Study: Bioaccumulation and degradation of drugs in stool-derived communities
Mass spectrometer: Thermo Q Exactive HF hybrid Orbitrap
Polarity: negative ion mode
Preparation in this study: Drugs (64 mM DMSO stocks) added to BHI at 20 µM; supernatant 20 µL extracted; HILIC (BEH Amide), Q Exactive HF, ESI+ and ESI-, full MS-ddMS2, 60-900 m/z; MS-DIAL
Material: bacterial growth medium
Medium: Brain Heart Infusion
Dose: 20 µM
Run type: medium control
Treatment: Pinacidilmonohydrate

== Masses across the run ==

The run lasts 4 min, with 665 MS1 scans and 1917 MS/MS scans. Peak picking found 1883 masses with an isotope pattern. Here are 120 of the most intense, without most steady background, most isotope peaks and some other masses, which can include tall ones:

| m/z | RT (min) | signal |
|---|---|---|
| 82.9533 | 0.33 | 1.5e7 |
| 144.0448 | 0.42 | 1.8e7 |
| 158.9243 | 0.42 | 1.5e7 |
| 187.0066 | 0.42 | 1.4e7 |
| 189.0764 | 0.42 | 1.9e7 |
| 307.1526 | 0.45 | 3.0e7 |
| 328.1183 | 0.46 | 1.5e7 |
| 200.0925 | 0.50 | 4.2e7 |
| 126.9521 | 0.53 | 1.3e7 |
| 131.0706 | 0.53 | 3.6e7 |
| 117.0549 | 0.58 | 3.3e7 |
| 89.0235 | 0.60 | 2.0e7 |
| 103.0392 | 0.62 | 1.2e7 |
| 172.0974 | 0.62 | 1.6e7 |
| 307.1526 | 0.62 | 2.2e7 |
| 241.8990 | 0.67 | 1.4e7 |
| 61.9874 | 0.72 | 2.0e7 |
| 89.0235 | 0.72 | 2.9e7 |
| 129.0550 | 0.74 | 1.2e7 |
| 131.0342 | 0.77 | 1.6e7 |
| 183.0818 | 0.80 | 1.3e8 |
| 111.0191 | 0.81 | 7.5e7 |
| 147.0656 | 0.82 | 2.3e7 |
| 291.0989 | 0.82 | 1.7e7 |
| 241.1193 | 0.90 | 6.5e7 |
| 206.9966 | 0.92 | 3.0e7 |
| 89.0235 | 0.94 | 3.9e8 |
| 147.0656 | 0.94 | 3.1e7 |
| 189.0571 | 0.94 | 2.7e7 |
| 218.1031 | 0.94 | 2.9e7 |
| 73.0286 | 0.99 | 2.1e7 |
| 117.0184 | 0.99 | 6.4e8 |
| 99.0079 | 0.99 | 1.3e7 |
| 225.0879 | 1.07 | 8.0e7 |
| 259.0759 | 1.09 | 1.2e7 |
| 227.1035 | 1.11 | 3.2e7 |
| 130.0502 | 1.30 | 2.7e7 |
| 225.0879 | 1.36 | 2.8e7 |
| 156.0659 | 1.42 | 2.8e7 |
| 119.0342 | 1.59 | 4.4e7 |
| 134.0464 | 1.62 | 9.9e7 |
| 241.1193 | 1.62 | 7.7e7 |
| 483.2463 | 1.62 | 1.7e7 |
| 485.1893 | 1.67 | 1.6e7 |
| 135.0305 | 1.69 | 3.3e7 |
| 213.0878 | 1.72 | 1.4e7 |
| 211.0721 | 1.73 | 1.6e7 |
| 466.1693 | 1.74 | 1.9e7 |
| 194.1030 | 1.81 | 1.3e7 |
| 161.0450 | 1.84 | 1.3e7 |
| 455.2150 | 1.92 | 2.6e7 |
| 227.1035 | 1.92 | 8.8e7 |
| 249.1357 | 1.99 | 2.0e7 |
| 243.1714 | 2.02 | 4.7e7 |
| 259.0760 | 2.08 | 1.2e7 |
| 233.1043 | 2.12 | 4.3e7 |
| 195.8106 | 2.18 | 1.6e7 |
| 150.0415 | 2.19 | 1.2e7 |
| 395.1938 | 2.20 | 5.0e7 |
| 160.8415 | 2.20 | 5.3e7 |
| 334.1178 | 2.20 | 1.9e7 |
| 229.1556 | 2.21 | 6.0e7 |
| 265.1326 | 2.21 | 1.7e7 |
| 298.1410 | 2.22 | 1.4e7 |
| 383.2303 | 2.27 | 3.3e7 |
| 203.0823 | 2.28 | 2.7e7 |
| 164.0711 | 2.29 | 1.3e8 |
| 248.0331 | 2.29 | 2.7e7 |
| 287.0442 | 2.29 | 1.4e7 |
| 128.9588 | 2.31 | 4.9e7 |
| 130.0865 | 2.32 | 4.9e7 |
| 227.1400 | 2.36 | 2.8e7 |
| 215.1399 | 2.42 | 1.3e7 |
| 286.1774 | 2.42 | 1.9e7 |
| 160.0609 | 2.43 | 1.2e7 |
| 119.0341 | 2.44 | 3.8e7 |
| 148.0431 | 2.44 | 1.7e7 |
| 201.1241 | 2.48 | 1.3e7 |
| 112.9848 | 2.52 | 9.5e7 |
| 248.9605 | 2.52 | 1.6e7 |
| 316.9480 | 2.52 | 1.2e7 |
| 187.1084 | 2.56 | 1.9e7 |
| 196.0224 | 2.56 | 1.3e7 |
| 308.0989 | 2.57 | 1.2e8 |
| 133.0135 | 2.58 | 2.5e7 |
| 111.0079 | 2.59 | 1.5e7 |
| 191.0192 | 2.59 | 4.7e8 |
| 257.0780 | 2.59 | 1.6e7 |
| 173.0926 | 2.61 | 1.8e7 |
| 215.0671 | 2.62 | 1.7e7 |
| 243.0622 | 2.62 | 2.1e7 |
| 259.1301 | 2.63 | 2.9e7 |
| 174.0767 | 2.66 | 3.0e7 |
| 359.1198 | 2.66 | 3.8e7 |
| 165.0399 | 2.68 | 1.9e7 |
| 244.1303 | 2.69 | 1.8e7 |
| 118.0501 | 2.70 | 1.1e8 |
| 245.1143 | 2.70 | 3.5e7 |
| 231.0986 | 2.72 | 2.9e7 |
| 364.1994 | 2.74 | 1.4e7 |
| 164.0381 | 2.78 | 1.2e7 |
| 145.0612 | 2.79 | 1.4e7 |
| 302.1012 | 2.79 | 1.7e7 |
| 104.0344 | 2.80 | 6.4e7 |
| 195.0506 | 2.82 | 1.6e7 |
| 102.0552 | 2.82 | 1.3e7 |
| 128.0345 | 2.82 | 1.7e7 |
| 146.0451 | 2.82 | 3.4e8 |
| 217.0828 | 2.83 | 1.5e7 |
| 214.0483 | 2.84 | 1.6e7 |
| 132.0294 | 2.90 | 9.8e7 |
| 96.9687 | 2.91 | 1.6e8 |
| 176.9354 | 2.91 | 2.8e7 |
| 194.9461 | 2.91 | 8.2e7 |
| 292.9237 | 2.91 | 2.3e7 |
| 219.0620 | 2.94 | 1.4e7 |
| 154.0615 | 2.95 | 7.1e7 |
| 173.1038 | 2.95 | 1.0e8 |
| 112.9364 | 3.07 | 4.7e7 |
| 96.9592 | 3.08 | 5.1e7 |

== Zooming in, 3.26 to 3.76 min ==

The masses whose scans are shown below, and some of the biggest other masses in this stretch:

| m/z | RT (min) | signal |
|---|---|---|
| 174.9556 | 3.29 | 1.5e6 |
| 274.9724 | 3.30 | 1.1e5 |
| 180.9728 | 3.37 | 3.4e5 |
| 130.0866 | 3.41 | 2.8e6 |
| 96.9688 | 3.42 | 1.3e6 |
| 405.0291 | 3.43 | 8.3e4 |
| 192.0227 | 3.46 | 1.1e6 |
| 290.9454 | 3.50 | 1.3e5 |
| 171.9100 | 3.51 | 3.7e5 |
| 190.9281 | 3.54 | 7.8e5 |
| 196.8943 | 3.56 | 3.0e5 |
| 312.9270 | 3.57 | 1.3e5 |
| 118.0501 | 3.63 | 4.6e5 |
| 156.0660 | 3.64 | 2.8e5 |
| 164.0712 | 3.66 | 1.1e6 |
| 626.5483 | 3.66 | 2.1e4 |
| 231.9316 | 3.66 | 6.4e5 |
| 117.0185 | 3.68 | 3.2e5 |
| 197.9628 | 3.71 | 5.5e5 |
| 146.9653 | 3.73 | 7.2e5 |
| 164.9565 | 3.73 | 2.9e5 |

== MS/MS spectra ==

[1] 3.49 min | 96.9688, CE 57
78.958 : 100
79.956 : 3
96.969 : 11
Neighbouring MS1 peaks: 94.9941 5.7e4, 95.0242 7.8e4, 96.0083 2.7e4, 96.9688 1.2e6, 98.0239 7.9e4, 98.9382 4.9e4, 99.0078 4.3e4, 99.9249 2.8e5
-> Tentative composition CH2ClO3-. This scan alone may not settle the call.
Peak formulas, by exact mass: 78.958 = CClO2- (H2O lost); 96.969 = precursor

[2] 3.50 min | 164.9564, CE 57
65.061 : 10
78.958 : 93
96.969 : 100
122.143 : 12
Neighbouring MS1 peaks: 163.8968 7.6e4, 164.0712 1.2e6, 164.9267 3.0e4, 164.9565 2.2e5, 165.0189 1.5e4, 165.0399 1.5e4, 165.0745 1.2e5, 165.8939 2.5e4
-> Reads as inorganic or metal-containing ion.

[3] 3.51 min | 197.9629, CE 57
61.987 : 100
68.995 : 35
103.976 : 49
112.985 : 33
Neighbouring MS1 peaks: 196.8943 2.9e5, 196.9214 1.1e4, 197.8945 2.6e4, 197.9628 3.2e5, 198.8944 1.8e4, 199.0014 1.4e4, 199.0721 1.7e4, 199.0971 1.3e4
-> Likely salt cluster ion: C2NO5F3Na-.

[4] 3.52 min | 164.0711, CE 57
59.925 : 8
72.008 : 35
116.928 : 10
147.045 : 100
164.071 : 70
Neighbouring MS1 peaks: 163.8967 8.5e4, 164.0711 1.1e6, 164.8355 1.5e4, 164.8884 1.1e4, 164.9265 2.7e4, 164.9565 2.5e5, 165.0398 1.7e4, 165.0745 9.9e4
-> Likely Phenylalanine, NC(Cc1ccccc1)C(=O)O (C9H11NO2, [M-H]-). Class: Carboxylic acids and derivatives.
Peak formulas, by exact mass: 72.008 = C2H2NO2- (C7H8 lost); 147.045 = C9H7O2- (NH3 lost); 164.071 = precursor
Possible structures for C9H11NO2 [M-H]- (probability): Phenylalanine, NC(Cc1ccccc1)C(=O)O: 0.75; none of these: 0.25

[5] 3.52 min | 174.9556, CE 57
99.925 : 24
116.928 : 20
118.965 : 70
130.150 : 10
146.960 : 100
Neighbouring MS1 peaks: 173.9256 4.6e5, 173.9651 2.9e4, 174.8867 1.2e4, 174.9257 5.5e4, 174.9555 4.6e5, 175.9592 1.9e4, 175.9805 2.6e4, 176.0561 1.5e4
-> Likely calcium adduct ion: CaC3H3O6-.

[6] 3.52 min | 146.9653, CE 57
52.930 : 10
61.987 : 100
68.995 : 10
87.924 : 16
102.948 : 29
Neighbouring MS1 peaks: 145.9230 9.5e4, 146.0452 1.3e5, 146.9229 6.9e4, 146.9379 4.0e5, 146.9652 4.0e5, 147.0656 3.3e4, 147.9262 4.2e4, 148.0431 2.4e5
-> Reads as inorganic or metal-containing ion. This scan alone may not settle the call. The spectrum may be mixed.

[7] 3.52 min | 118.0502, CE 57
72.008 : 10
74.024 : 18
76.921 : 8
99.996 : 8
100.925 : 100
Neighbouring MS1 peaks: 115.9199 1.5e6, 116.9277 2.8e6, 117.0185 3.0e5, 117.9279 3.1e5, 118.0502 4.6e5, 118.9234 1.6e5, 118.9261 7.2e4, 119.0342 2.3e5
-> No confident match or formula. The spectrum may be mixed.

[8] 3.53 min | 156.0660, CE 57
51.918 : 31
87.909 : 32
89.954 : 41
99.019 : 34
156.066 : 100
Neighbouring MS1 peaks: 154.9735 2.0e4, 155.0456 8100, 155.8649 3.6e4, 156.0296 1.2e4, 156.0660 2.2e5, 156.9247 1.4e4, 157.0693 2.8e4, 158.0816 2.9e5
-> Tentative composition C7H10NO3-.

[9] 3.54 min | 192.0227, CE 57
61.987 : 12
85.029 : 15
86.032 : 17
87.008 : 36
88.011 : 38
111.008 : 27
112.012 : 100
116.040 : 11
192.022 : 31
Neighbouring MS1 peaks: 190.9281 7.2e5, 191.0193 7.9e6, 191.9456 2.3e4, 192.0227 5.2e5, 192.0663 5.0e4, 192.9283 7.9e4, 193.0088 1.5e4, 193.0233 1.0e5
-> Composition C6H7O7-; not identified further. The selected precursor is its M+1 isotope peak.

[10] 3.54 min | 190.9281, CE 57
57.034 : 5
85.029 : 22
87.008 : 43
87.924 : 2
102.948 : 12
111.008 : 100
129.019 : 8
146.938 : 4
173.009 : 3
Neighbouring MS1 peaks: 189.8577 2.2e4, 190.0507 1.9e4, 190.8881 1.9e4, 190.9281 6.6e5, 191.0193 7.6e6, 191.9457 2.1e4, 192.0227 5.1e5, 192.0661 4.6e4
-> Reads as inorganic or metal-containing ion. This scan alone may not settle the call. The spectrum may be mixed.

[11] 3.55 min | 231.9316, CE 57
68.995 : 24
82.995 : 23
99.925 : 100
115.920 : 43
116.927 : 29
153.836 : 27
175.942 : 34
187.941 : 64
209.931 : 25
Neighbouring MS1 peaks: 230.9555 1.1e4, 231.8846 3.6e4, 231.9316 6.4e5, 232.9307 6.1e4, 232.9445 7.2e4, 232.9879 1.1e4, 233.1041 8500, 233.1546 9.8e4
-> Reads as inorganic or metal-containing ion.

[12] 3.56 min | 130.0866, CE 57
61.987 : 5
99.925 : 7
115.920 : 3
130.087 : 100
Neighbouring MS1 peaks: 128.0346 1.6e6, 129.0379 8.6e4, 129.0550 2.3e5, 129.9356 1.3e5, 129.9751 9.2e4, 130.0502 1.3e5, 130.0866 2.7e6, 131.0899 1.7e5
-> Tentative composition C6H12NO2-.

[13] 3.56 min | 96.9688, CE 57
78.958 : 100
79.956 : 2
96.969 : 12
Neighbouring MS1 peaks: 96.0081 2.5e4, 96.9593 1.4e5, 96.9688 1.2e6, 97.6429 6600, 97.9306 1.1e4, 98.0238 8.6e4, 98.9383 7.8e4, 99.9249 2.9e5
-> Tentative composition CH2ClO3-. This scan alone may not settle the call.
Peak formulas, by exact mass: 78.958 = CClO2- (H2O lost); 96.969 = precursor

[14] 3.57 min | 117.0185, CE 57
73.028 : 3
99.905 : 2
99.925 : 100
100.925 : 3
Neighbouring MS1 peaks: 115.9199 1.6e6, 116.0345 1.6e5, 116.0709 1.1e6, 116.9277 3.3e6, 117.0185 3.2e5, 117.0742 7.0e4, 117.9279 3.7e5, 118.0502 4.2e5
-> Composition C4H5O4-; not identified further. The spectrum may be mixed.

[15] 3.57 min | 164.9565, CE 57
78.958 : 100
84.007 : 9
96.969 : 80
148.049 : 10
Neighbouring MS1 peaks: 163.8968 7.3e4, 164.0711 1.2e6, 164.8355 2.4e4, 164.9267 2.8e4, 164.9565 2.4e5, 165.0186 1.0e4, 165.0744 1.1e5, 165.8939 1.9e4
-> Tentative composition C2H3ClNaO5-. Another ion of the same compound would help confirm this.
Peak formulas, by exact mass: 78.958 = CClO2- (CH3NaO3 lost); 96.969 = CH2ClO3- (CHNaO2 lost)

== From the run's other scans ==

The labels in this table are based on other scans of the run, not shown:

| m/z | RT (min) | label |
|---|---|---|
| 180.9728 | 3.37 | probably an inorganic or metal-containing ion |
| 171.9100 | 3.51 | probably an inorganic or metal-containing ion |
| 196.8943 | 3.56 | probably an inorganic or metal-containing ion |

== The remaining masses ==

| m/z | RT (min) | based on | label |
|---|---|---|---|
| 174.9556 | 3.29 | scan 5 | probably a calcium adduct ion |
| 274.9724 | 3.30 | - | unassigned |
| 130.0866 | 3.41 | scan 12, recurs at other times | tentatively C6H12NO2- (perhaps background, or a peak's tail) |
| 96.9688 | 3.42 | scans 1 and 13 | tentatively CH2ClO3- |
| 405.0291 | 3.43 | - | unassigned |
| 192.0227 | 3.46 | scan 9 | perhaps an isotope peak of C6H7O7- |
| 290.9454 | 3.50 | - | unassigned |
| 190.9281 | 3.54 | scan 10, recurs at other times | probably an inorganic or metal-containing ion (perhaps background, or a peak's tail) |
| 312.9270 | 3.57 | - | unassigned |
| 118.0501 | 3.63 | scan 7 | unassigned |
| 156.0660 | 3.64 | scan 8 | tentatively C7H10NO3- |
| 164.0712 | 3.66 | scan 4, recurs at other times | likely Phenylalanine, C9H11NO2 [M-H]- (perhaps background, or a peak's tail) |
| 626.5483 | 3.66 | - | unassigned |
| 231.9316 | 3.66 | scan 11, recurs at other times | probably an inorganic or metal-containing ion (perhaps background, or a peak's tail) |
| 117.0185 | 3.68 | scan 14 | probably C4H5O4- (the spectrum may be mixed) |
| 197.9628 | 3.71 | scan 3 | probably a salt cluster ion |
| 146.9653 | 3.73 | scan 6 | probably an inorganic or metal-containing ion |
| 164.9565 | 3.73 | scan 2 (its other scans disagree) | probably an inorganic or metal-containing ion |